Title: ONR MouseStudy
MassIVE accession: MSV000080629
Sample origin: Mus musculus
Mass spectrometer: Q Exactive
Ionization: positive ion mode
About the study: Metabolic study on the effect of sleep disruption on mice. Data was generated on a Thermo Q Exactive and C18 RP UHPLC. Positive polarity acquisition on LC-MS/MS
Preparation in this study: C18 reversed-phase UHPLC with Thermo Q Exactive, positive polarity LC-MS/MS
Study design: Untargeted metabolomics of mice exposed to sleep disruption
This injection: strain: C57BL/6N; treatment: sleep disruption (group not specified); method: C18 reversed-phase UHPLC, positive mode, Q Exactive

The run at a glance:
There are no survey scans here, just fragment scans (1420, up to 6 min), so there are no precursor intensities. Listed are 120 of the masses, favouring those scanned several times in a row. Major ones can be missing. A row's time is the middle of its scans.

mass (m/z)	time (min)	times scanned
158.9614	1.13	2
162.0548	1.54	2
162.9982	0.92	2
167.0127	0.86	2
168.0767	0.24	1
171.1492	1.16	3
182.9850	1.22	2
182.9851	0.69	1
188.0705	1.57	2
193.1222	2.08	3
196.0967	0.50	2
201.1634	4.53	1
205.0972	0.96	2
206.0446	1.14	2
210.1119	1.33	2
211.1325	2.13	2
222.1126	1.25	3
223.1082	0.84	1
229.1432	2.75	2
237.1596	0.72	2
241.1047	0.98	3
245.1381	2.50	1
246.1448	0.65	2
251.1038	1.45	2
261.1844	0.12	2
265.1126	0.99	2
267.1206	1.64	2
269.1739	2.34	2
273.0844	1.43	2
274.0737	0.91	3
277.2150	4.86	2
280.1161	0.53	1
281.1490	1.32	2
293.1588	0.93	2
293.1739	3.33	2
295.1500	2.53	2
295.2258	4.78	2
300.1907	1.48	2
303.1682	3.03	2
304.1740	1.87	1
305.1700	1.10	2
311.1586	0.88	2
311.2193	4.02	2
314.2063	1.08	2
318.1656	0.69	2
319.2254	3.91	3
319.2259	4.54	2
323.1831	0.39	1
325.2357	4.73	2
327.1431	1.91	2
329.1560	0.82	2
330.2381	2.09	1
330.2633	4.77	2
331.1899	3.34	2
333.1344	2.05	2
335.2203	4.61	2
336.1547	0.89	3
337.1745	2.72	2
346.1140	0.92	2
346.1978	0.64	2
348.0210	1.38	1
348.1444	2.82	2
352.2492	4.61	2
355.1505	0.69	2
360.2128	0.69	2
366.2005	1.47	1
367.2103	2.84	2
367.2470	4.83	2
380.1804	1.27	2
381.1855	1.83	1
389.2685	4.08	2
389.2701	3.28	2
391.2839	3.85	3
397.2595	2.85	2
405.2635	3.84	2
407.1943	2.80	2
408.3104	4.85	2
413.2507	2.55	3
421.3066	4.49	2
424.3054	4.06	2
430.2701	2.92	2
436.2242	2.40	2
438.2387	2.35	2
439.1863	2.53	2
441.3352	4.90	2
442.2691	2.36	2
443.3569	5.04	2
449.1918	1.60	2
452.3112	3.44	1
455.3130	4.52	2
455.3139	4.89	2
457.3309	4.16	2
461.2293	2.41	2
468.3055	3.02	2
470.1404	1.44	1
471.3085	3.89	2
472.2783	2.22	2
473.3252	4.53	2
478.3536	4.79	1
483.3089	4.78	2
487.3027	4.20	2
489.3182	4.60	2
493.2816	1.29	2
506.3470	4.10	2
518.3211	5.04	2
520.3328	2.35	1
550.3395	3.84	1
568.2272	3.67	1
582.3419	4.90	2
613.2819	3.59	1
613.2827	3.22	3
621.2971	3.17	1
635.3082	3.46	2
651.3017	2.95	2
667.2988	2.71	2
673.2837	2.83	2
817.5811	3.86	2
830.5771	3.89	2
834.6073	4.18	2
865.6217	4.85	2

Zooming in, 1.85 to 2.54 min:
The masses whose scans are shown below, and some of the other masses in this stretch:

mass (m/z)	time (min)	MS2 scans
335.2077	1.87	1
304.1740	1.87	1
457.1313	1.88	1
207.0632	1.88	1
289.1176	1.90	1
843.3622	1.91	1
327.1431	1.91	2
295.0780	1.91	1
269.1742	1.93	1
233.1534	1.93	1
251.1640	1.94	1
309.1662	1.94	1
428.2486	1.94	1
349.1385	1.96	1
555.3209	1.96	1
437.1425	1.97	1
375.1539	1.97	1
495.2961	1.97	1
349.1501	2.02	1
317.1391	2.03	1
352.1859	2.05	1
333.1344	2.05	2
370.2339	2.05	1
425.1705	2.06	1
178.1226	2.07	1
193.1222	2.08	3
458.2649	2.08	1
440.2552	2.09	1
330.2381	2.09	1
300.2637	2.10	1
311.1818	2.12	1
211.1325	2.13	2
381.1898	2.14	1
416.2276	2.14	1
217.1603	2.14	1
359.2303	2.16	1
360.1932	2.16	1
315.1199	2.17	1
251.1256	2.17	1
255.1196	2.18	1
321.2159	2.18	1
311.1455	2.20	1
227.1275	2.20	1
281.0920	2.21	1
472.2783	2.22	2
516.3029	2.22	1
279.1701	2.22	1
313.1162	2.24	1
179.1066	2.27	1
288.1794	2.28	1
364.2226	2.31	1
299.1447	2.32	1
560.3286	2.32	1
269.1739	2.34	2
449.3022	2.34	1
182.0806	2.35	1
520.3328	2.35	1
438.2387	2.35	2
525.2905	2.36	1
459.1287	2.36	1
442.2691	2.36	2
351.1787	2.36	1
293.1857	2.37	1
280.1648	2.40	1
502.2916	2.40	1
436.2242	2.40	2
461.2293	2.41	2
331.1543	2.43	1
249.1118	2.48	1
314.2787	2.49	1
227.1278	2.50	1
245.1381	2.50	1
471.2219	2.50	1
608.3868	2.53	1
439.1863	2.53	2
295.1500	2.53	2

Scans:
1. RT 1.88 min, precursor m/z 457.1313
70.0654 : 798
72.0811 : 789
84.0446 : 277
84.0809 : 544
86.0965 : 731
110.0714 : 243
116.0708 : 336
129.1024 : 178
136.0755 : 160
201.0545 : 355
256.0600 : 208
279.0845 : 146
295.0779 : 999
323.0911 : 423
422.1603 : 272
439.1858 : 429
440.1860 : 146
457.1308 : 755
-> Mass differences fit C6H10O5 to 295.0779. Fragments with one fitting formula: 116.0708 C5H10NO2+, 86.0965 C5H12N+, 84.0809 C5H10N+, 84.0446 C4H6NO+, 72.0811 C4H10N+, 70.0654 C4H8N+. No formula scored well. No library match.

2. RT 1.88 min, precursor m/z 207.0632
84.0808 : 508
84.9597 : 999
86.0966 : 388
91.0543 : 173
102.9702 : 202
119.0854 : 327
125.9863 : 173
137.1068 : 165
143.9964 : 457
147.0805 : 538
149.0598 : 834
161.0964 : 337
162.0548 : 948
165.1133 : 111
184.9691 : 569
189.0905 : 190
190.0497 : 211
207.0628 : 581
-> Fragments with one fitting formula: 119.0854 C9H11+, 91.0543 C7H7+. No formula scored well. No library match.

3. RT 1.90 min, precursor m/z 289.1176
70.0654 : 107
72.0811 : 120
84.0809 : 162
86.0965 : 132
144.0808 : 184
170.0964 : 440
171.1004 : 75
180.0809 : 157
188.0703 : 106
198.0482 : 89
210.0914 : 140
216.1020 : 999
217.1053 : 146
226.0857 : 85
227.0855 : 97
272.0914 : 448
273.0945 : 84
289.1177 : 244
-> [M+H]+ of C15H16N2O4; best candidate, uncertain: O=C(O)CCC1NC(C(=O)O)Cc2c1[nH]c1ccccc21. (p = 0.54). Class: Harmala alkaloids.
Candidates for C15H16N2O4 [M+H]+, with the chance of each:
O=C(O)CCC1NC(C(=O)O)Cc2c1[nH]c1ccccc21, p=0.54
O=C(O)CCC1(C(=O)O)NCCc2c1[nH]c1ccccc21, p=0.04
none of these, p=0.42
Annotated peaks:
70.0654: C4H8N+
72.0811: C4H10N+
84.0809: C5H10N+
86.0965: C5H12N+
144.0808: C10H10N+
170.0964: C12H12N+
180.0809: C13H10N+
188.0703: C11H10NO2+
210.0914: C14H12NO+ (CH5NO3 lost)
216.1020: C13H14NO2+ (C2H3NO2 lost)
226.0857: C14H12NO2+ (CH5NO2 lost)
272.0914: C15H14NO4+ (NH3 lost)
289.1177: C15H17N2O4+ (precursor)

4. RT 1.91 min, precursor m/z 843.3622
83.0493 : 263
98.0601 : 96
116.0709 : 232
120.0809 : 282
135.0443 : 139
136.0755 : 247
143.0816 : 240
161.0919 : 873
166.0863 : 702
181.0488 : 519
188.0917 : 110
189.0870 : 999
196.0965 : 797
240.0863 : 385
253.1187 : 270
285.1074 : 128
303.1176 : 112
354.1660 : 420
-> Fragments with one fitting formula: 161.0919 C6H13N2O3+, 120.0809 C8H10N+, 116.0709 C5H10NO2+. No formula scored well. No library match.

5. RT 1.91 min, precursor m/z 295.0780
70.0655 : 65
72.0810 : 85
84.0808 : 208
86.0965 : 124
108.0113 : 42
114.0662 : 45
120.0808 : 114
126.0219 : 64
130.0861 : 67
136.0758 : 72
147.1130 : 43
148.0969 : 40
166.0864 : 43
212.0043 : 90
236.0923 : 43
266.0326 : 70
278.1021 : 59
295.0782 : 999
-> Likely formula C10H18N2O4S2 ([M+H]+, ion C10H19N2O4S2+). This scan alone may not settle the call. (p = 0.72).
Candidates for C10H18N2O4S2 [M+H]+, with the chance of each:
CCC(C)C1=NC(C(=O)NCCS(=O)(=O)O)CS1, p=0.34
none of these, p=0.66
Annotated peaks:
70.0655: C4H8N+
72.0810: C4H10N+
84.0808: C5H10N+
86.0965: C5H12N+
108.0113: C2H6NO2S+
120.0808: C8H10N+
126.0219: C2H8NO3S+
130.0861: C6H12NO2+
136.0758: C8H10NO+
147.1130: C6H15N2O2+
148.0969: C6H14NO3+
166.0864: C9H12NO2+
212.0043: C5H10NO4S2+ (C5H9N lost)
295.0782: C10H19N2O4S2+ (precursor)

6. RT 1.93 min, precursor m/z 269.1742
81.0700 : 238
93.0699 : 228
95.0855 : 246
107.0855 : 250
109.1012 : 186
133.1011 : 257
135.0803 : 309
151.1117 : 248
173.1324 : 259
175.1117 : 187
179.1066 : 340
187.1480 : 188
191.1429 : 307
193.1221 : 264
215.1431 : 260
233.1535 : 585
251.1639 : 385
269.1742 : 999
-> Likely formula C15H24O4 ([M+H]+, ion C15H25O4+). (p = 0.89).
Candidates for C15H24O4 [M+H]+, with the chance of each:
Deoxydihydro-artemisinin, CC1CCC2C(C)C(O)OC3OC4(C)CCC1C32O4, p=0.10
CC1CCC2C(C)COC3OC4(C)CCC1C32OO4, p=0.03
none of these, p=0.87
Annotated peaks:
81.0700: C6H9+
93.0699: C7H9+
95.0855: C7H11+
107.0855: C8H11+
109.1012: C8H13+
133.1011: C10H13+
135.0803: C9H11O+
151.1117: C10H15O+
173.1324: C13H17+
175.1117: C12H15O+
179.1066: C11H15O2+ (C4H10O2 lost)
187.1480: C14H19+
191.1429: C13H19O+ (C2H6O3 lost)
193.1221: C12H17O2+ (C3H8O2 lost)
215.1431: C15H19O+ (3 H2O lost)
233.1535: C15H21O2+ (2 H2O lost)
251.1639: C15H23O3+ (H2O lost)
269.1742: C15H25O4+ (precursor)

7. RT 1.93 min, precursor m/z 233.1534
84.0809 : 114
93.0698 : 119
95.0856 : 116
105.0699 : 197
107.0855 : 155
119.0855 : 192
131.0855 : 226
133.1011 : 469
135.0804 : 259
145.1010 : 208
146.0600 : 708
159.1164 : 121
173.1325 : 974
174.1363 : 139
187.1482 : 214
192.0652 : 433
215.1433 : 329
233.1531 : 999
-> Elutes with scan 6, and the two masses fit one molecule, C15H24O4, as [M+H]+ there and [M+H-2H2O]+ here. Going by this scan only: Mass differences fit H2O to 215.1433, CH2O2 to 187.1482, C2H4O2 to 173.1325. Fragments with one fitting formula: 173.1325 C13H17+, 159.1164 C12H15+, 145.1010 C11H13+, 133.1011 C10H13+, 131.0855 C10H11+, 119.0855 C9H11+, 107.0855 C8H11+, 105.0699 C8H9+, 95.0856 C7H11+, 93.0698 C7H9+, 84.0809 C5H10N+. No formula scored well. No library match.

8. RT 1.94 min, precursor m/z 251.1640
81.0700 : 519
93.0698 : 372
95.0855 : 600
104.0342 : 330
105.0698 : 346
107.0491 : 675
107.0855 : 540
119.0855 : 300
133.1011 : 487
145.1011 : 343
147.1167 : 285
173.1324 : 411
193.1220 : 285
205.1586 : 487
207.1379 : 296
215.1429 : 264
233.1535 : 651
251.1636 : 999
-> Appears at about the same time as scan 6, and together they fit one molecule, C15H24O4, as [M+H]+ there and [M+H-H2O]+ here. Without that clue: Mass differences fit H2O to 233.1535, 2 H2O to 215.1429, CH2O2 to 205.1586. Fragments with one fitting formula: 173.1324 C13H17+, 147.1167 C11H15+, 145.1011 C11H13+, 133.1011 C10H13+, 119.0855 C9H11+, 107.0855 C8H11+, 105.0698 C8H9+, 95.0855 C7H11+, 93.0698 C7H9+, 81.0700 C6H9+. No formula scored well. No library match.

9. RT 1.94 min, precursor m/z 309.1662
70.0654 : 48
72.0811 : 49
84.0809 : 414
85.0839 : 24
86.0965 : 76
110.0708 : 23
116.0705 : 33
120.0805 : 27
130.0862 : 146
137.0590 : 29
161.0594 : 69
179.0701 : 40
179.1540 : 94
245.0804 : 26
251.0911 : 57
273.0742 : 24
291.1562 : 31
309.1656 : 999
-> Formula candidates: C13H21N6O3+, score 0.62; C12H25N2O7+, score 0.17; C13H29N2O2S2+, score 0.11. Assuming C13H21N6O3+: fragments: 291.1562 C13H19N6O2+, 179.1540 C11H19N2+, 137.0590 C8H9O2+, 130.0862 C6H12NO2+, 120.0805 C8H10N+, 116.0705 C5H10NO2+, 110.0708 C5H8N3+, 86.0965 C5H12N+, 84.0809 C5H10N+, 72.0811 C4H10N+, 70.0654 C4H8N+. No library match.

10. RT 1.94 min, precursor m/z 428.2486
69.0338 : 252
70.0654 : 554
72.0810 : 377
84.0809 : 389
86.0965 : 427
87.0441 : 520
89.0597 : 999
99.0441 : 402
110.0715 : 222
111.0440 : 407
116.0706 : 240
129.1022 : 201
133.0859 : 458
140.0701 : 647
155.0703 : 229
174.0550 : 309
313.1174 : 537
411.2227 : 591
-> Ion formula C18H38NO10+; adduct and structure open. (p = 0.94).
Annotated peaks:
69.0338: C4H5O+
87.0441: C4H7O2+
89.0597: C4H9O2+
99.0441: C5H7O2+
111.0440: C6H7O2+
133.0859: C6H13O3+
155.0703: C8H11O3+
174.0550: C10H8NO2+
411.2227: C18H35O10+ (NH3 lost)

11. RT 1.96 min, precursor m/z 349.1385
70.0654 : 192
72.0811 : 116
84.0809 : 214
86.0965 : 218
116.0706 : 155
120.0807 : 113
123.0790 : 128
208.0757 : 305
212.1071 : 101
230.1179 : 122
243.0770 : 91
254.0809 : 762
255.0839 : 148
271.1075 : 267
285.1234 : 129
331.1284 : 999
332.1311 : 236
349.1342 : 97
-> Mass differences fit H2O to 331.1284, CH2O2 + H2O to 285.1234. Formula candidates: C17H21N2O6+, score 0.87. The first would be C17H20N2O6 as [M+H]+. Assuming C17H21N2O6+: assigned ions: 331.1284 C17H19N2O5+, 285.1234 C16H17N2O3+, 271.1075 C15H15N2O3+, 254.0809 C15H12NO3+, 243.0770 C13H11N2O3+, 230.1179 C14H16NO2+, 212.1071 C14H14NO+, 208.0757 C14H10NO+, 120.0807 C8H10N+, 116.0706 C5H10NO2+, 86.0965 C5H12N+, 84.0809 C5H10N+, 72.0811 C4H10N+, 70.0654 C4H8N+. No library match.

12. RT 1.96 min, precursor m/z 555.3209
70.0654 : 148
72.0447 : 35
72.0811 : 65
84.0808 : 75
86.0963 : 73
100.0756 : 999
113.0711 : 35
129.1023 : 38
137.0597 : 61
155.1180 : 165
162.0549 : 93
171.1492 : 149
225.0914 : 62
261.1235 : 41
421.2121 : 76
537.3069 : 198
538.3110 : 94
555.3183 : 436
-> Best ion formula, uncertain: C30H43N4O6+. This scan alone may not settle the call. (p = 0.73).
Annotated peaks:
70.0654: C4H8N+
72.0811: C4H10N+
84.0808: C5H10N+
86.0963: C5H12N+
100.0756: C5H10NO+
137.0597: C8H9O2+
155.1180: C8H15N2O+
162.0549: C9H8NO2+
171.1492: C9H19N2O+
225.0914: C15H13O2+
261.1235: C14H17N2O3+
421.2121: C25H29N2O4+
537.3069: C30H41N4O5+ (H2O lost)
555.3183: C30H43N4O6+ (precursor)

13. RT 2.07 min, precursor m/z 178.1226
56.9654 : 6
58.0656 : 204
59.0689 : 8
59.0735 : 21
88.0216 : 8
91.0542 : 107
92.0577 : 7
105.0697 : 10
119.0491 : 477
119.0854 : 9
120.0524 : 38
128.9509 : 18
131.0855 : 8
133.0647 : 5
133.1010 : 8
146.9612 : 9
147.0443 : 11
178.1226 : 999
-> Ion formula C11H16NO+; adduct and structure open. (p = 1.00). Class: Benzene and substituted derivatives.
Candidates for C11H16NO [M]+, with the chance of each:
(3-formylphenyl)methyl-trimethylazanium, C[N+](C)(C)Cc1cccc(C=O)c1, p=0.34
(2-formylphenyl)methyl-trimethylazanium, C[N+](C)(C)Cc1ccccc1C=O, p=0.27
trimethyl(phenacyl)azanium, C[N+](C)(C)CC(=O)c1ccccc1, p=0.16
(4-formylphenyl)methyl-trimethylazanium, C[N+](C)(C)Cc1ccc(C=O)cc1, p=0.04
none of these, p=0.19
Annotated peaks:
58.0656: C3H8N+
91.0542: C7H7+ (C4H9NO lost)
119.0491: C8H7O+ (C3H9N lost)
178.1226: C11H16NO+ (precursor)

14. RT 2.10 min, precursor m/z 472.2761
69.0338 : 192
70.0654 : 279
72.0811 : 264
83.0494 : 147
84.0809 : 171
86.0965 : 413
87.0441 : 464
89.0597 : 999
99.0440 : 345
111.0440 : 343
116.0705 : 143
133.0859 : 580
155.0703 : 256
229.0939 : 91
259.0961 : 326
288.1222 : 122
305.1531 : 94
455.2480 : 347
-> Ion formula C20H42NO11+; adduct and structure open. (p = 0.97).
Annotated peaks:
69.0338: C4H5O+
83.0494: C5H7O+
87.0441: C4H7O2+
89.0597: C4H9O2+
99.0440: C5H7O2+
111.0440: C6H7O2+
133.0859: C6H13O3+
155.0703: C8H11O3+
259.0961: C15H15O4+
455.2480: C20H39O11+ (NH3 lost)

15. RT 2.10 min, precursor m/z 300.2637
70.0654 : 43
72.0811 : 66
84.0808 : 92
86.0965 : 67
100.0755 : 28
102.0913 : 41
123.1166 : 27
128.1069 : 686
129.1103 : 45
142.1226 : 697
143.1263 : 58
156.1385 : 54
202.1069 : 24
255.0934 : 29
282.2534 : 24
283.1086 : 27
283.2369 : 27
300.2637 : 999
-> Ion C16H34N3O2+; neutral C16H33N3O2, RDBE 2; structure open.
Annotated peaks:
70.0654: C4H8N+
72.0811: C4H10N+
84.0808: C5H10N+
86.0965: C5H12N+
102.0913: C5H12NO+
128.1069: C7H14NO+
142.1226: C8H16NO+
156.1385: C9H18NO+
300.2637: C16H34N3O2+ (precursor)

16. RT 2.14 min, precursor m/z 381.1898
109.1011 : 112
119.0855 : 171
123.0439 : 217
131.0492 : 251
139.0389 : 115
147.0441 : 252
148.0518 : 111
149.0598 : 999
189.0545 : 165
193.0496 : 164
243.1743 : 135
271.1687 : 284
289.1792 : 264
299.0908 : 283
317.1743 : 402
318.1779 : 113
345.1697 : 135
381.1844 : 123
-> Ion formula C20H29O7+; adduct and structure open. (p = 1.00).
Annotated peaks:
109.1011: C8H13+
119.0855: C9H11+
123.0439: C7H7O2+
131.0492: C9H7O+
139.0389: C7H7O3+
147.0441: C9H7O2+
148.0518: C9H8O2+•
149.0598: C9H9O2+
189.0545: C11H9O3+
193.0496: C10H9O4+
243.1743: C17H23O+
271.1687: C18H23O2+
289.1792: C18H25O3+ (C2H4O4 lost)
317.1743: C19H25O4+ (CH2O2 + H2O lost)
345.1697: C20H25O5+ (2 H2O lost)

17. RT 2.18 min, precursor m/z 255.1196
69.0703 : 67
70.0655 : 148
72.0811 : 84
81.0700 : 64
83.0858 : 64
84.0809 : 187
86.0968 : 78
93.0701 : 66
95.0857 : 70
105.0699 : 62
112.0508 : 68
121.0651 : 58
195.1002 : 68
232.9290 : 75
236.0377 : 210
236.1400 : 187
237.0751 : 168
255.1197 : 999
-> Reads as inorganic or metal-containing ion. This scan alone may not settle the call. (p = 0.66)

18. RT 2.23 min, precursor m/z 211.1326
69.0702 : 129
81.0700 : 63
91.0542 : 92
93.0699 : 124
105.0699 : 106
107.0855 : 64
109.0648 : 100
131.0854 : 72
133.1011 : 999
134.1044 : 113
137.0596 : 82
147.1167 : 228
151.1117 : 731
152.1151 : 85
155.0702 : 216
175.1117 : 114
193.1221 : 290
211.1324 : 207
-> Putatively Jasmonic acid (C12H18O3, [M+H]+): C1(=O)CCC(CC(=O)O)C1CC=CCC. Class: Lipids and lipid-like molecules / Fatty Acyls.
Annotated peaks:
69.0702: C5H9+ (piece *CC=CCC)
81.0700: C6H9+
91.0542: C7H7+
93.0699: C7H9+
105.0699: C8H9+
107.0855: C8H11+
109.0648: C7H9O+
131.0854: C10H11+
133.1011: C10H13+ (C2H6O3 lost)
137.0596: C8H9O2+ (C4H10O lost)
147.1167: C11H15+ (CH2O2 + H2O lost)
151.1117: C10H15O+ (piece *C1CCC(=O)C1CC=CCC)
155.0702: C8H11O3+ (piece *CC1C(=O)CCC1CC(=O)O)
175.1117: C12H15O+ (2 H2O lost)
193.1221: C12H17O2+ (H2O lost)
211.1324: C12H19O3+ (precursor)

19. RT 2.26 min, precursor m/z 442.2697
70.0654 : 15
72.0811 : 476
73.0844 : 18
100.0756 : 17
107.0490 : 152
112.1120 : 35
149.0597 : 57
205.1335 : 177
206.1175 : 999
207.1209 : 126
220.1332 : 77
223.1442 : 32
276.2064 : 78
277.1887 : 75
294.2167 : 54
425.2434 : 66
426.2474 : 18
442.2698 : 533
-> Likely formula C25H35N3O4 ([M+H]+, ion C25H36N3O4+). (p = 0.97). Class: Phenols.
Candidates for C25H35N3O4 [M+H]+, with the chance of each:
NCCCCN(CCCNC(=O)CCc1ccc(O)cc1)C(=O)CCc1ccc(O)cc1 (in silico), p=0.17
O=C(CCc1ccc(O)cc1)NCCCCNCCCNC(=O)CCc1ccc(O)cc1 (in silico), p=0.03
none of these, p=0.80
Annotated peaks:
72.0811: C4H10N+
107.0490: C7H7O+
149.0597: C9H9O2+
205.1335: C12H17N2O+
206.1175: C12H16NO2+
220.1332: C13H18NO2+
276.2064: C16H26N3O+
294.2167: C16H28N3O2+
425.2434: C25H33N2O4+ (NH3 lost)
442.2698: C25H36N3O4+ (precursor)

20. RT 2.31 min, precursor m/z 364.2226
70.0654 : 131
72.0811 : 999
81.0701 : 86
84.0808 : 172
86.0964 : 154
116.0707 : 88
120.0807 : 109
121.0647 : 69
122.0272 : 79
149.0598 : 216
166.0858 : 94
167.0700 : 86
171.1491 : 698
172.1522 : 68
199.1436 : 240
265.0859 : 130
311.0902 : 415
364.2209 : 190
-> Likely formula C19H29N3O4 ([M+H]+, ion C19H30N3O4+). (p = 0.98). Class: Polypeptides.
Candidates for C19H29N3O4 [M+H]+, with the chance of each:
Val-Val-Phe, CC(C)C(N)C(=O)NC(C(=O)NC(Cc1ccccc1)C(=O)O)C(C)C, p=0.44
none of these, p=0.56
Annotated peaks:
70.0654: C4H8N+
72.0811: C4H10N+
81.0701: C6H9+
84.0808: C5H10N+
86.0964: C5H12N+
116.0707: C5H10NO2+
120.0807: C8H10N+
121.0647: C8H9O+
149.0598: C9H9O2+
166.0858: C9H12NO2+
167.0700: C9H11O3+
171.1491: C9H19N2O+
199.1436: C10H19N2O2+
364.2209: C19H30N3O4+ (precursor)

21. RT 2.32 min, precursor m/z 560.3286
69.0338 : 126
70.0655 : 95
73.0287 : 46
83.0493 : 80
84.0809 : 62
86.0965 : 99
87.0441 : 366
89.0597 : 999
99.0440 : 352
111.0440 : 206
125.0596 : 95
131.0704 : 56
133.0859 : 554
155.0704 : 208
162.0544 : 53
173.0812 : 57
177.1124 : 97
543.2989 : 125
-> Likely formula C24H46O13 ([M+NH4]+, ion C24H50NO13+). (p = 0.98).
Annotated peaks:
69.0338: C4H5O+
73.0287: C3H5O2+
83.0493: C5H7O+
87.0441: C4H7O2+
89.0597: C4H9O2+
99.0440: C5H7O2+
111.0440: C6H7O2+
125.0596: C7H9O2+
131.0704: C6H11O3+
133.0859: C6H13O3+
155.0704: C8H11O3+
162.0544: C9H8NO2+
173.0812: C8H13O4+
177.1124: C8H17O4+
543.2989: C24H47O13+ (NH3 lost)

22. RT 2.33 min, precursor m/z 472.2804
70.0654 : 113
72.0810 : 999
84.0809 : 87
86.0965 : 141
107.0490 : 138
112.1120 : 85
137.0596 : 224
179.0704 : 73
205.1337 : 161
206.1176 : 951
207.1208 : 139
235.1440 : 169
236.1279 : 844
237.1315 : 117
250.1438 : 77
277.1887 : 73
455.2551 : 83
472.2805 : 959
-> Likely formula C26H37N3O5 ([M+H]+, ion C26H38N3O5+). (p = 0.94). Class: Phenols.
Candidates for C26H37N3O5 [M+H]+, with the chance of each:
COc1cc(CCC(=O)NCCCN(CCCCN)C(=O)CCc2ccc(O)cc2)ccc1O (in silico), p=0.12
COc1cc(CCC(=O)N(CCCCN)CCCNC(=O)CCc2ccc(O)cc2)ccc1O (in silico), p=0.05
none of these, p=0.83
Annotated peaks:
70.0654: C4H8N+
72.0810: C4H10N+
84.0809: C5H10N+
86.0965: C5H12N+
107.0490: C7H7O+
112.1120: C7H14N+
137.0596: C8H9O2+
179.0704: C10H11O3+
205.1337: C12H17N2O+
206.1176: C12H16NO2+
235.1440: C13H19N2O2+
236.1279: C13H18NO3+
250.1438: C14H20NO3+
455.2551: C26H35N2O5+ (NH3 lost)
472.2805: C26H38N3O5+ (precursor)

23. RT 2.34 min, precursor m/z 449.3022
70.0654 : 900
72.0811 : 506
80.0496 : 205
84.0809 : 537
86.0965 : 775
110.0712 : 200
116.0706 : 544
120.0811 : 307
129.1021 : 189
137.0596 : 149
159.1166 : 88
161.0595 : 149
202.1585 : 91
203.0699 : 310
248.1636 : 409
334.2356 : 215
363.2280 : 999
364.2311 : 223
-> Fragments with one fitting formula: 159.1166 C12H15+, 120.0811 C8H10N+, 116.0706 C5H10NO2+, 86.0965 C5H12N+, 84.0809 C5H10N+, 80.0496 C5H6N+, 72.0811 C4H10N+, 70.0654 C4H8N+. Formula candidates: C25H41N2O5+, score 0.15. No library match.

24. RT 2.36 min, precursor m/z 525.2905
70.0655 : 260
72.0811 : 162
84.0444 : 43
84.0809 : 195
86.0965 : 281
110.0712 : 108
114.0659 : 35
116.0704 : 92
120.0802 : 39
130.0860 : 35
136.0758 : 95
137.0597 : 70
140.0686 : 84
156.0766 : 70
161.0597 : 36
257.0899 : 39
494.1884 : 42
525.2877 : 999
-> Fragments with one fitting formula: 120.0802 C8H10N+, 116.0704 C5H10NO2+, 114.0659 C4H8N3O+, 86.0965 C5H12N+, 84.0809 C5H10N+, 84.0444 C4H6NO+, 72.0811 C4H10N+, 70.0655 C4H8N+. No formula scored well. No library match.

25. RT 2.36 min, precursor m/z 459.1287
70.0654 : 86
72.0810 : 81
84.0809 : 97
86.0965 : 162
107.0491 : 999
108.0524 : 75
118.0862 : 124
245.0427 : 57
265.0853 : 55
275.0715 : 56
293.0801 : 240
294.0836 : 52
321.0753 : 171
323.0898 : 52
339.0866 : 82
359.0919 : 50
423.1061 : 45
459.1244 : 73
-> Fragments with one fitting formula: 118.0862 C5H12NO2+, 86.0965 C5H12N+, 84.0809 C5H10N+, 72.0810 C4H10N+, 70.0654 C4H8N+. Formula candidates: C24H19N4O6+, score 0.32. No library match.

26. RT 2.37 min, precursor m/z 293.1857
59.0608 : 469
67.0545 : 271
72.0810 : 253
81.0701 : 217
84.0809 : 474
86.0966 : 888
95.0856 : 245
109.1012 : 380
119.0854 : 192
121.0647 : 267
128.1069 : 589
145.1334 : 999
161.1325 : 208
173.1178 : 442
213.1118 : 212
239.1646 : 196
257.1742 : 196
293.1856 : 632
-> Best ion formula, uncertain: C16H25N2O3+. (p = 0.53).
Annotated peaks:
59.0608: C2H7N2+
67.0545: C5H7+
72.0810: C4H10N+
81.0701: C6H9+
84.0809: C5H10N+
86.0966: C5H12N+
95.0856: C7H11+
109.1012: C8H13+
119.0854: C9H11+
121.0647: C8H9O+
128.1069: C7H14NO+
145.1334: C7H17N2O+
161.1325: C12H17+
173.1178: C9H17O3+
239.1646: C14H23O3+ (C2H2N2 lost)
293.1856: C16H25N2O3+ (precursor)

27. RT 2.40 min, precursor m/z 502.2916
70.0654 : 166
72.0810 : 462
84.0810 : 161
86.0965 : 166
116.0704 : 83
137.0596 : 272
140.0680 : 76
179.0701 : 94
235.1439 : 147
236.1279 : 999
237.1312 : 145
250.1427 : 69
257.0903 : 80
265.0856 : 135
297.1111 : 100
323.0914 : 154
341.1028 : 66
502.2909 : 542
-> Likely formula C27H39N3O6 ([M+H]+, ion C27H40N3O6+). (p = 0.91). Class: Phenols.
Candidates for C27H39N3O6 [M+H]+, with the chance of each:
COc1cc(CCC(=O)NCCCCNCCCNC(=O)CCc2ccc(O)c(OC)c2)ccc1O (in silico), p=0.16
COc1ccc(CCC(=O)NCCCCNCCCNC(=O)CCc2ccc(OC)c(O)c2)cc1O (in silico), p=0.03
none of these, p=0.81
Annotated peaks:
70.0654: C4H8N+
72.0810: C4H10N+
84.0810: C5H10N+
86.0965: C5H12N+
116.0704: C5H10NO2+
137.0596: C8H9O2+
179.0701: C10H11O3+
235.1439: C13H19N2O2+
236.1279: C13H18NO3+
250.1427: C14H20NO3+
265.0856: C17H13O3+
297.1111: C18H17O4+
502.2909: C27H40N3O6+ (precursor)

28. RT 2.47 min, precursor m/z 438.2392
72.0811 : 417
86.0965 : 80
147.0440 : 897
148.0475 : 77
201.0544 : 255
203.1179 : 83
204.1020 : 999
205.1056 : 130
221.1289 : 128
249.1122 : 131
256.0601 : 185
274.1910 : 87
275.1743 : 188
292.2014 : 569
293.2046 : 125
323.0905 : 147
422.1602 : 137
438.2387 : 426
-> [M+H]+ of C25H31N3O4. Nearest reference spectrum Dicoumaroyl Spermidine, c1cc(C=CC(=O)NCCCNCCCCNC(=O)C=Cc2ccc(O)cc2)ccc1O; the fit is partial, so an isomer is as likely. (Benzenoids > Benzene and substituted derivatives).
Annotated peaks:
72.0811: C4H10N+
147.0440: C9H7O2+
203.1179: C12H15N2O+
204.1020: C12H14NO2+
221.1289: C12H17N2O2+
274.1910: C16H24N3O+
275.1743: C16H23N2O2+
292.2014: C16H26N3O2+
438.2387: C25H32N3O4+ (precursor)

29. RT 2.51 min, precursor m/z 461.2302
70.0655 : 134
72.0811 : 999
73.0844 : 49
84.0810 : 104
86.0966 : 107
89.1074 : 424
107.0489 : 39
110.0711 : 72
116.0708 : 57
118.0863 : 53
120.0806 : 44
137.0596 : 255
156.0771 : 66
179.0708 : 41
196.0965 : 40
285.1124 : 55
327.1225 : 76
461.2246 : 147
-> C25H34KN4O2+ fits the precursor's mass; [M+K]+ of C25H34N4O2. Structure not assigned.
Annotated peaks:
70.0655: C4H8N+
72.0811: C4H10N+
84.0810: C5H10N+
86.0966: C5H12N+
89.1074: C4H13N2+
110.0711: C5H8N3+
116.0708: C5H10NO2+
118.0863: C5H12NO2+
120.0806: C8H10N+
137.0596: C8H9O2+
156.0771: C6H10N3O2+
327.1225: C15H20KN4O2+

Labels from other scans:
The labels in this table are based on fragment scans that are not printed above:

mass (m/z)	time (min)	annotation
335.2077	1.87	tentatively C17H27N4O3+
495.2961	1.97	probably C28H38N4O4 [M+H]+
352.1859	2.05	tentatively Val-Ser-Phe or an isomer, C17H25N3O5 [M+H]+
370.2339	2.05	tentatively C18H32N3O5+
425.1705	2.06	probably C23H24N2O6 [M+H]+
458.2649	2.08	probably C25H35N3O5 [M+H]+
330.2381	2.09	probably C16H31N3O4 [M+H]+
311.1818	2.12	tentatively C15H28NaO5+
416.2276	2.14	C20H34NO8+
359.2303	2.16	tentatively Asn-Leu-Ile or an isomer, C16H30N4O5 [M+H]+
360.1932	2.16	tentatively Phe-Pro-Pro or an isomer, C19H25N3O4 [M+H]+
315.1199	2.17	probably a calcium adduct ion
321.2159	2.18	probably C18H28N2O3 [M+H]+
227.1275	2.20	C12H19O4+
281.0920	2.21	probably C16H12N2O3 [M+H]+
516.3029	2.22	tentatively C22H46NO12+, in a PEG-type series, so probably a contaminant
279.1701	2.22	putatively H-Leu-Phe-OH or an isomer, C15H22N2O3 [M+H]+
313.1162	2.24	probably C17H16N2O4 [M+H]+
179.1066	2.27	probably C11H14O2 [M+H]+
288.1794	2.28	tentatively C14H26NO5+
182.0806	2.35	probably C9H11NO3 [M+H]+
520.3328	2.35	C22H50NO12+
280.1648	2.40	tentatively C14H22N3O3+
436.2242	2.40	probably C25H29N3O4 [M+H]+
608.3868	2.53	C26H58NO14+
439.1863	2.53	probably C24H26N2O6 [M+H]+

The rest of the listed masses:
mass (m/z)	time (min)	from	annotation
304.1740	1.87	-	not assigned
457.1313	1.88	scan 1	not assigned
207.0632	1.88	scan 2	not assigned
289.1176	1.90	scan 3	tentatively O=C(O)CCC1NC(C(=O)O)Cc2c1[nH]c1ccccc21, C15H16N2O4 [M+H]+
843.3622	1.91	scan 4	not assigned
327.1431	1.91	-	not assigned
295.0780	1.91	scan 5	probably C10H18N2O4S2 [M+H]+
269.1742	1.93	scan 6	probably C15H24O4 [M+H]+
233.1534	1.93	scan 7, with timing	probably [M+H-2H2O]+ of the molecule that gives 269.1742 (C15H24O4)
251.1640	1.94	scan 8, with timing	probably [M+H-H2O]+ of the molecule that gives 269.1742 (C15H24O4)
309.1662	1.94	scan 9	not assigned
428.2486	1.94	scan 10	C18H38NO10+
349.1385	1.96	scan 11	not assigned
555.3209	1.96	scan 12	tentatively C30H43N4O6+
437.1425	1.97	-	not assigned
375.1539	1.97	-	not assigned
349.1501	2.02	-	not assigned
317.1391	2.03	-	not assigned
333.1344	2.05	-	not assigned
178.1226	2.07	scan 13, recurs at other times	C11H16NO+ (perhaps background, or a peak's tail)
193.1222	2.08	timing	probably [M+H-H2O]+ of the molecule that gives 211.1325 (putatively Jasmonic acid)
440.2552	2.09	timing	probably [M+H-H2O]+ of the molecule that gives 458.2649 (C25H35N3O5)
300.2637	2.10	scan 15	C16H34N3O2+
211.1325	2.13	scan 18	putatively Jasmonic acid, C12H18O3 [M+H]+
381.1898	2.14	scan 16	C20H29O7+
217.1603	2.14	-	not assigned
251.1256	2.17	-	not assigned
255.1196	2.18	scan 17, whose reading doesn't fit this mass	not assigned
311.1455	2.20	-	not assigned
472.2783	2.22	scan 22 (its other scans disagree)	probably C26H37N3O5 [M+H]+
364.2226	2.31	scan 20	probably C19H29N3O4 [M+H]+
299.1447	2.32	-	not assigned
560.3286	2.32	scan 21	probably C24H46O13 [M+NH4]+, in a PEG-type series, so probably a contaminant
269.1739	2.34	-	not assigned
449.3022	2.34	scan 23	not assigned
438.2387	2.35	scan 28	tentatively Dicoumaroyl Spermidine or an isomer, C25H31N3O4 [M+H]+
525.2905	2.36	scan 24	not assigned
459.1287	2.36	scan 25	not assigned
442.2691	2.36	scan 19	probably C25H35N3O4 [M+H]+
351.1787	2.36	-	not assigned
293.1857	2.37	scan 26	tentatively C16H25N2O3+
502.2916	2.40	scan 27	probably C27H39N3O6 [M+H]+
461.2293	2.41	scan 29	probably C25H34N4O2 [M+K]+
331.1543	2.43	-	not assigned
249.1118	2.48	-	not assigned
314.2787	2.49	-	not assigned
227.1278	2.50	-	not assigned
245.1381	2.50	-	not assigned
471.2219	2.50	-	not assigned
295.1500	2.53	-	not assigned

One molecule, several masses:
- At 1.93 min, 3 masses probably come from one molecule, C15H24O4: 269.1742 [M+H]+, 251.1640 [M+H-H2O]+ and 233.1534 [M+H-2H2O]+.
- At 2.08 min, 2 masses probably come from one molecule, C25H35N3O5: 458.2649 [M+H]+ and 440.2552 [M+H-H2O]+.
- At 2.13 min, 2 masses probably come from one molecule, putatively Jasmonic acid (C12H18O3): 211.1325 [M+H]+ and 193.1222 [M+H-H2O]+.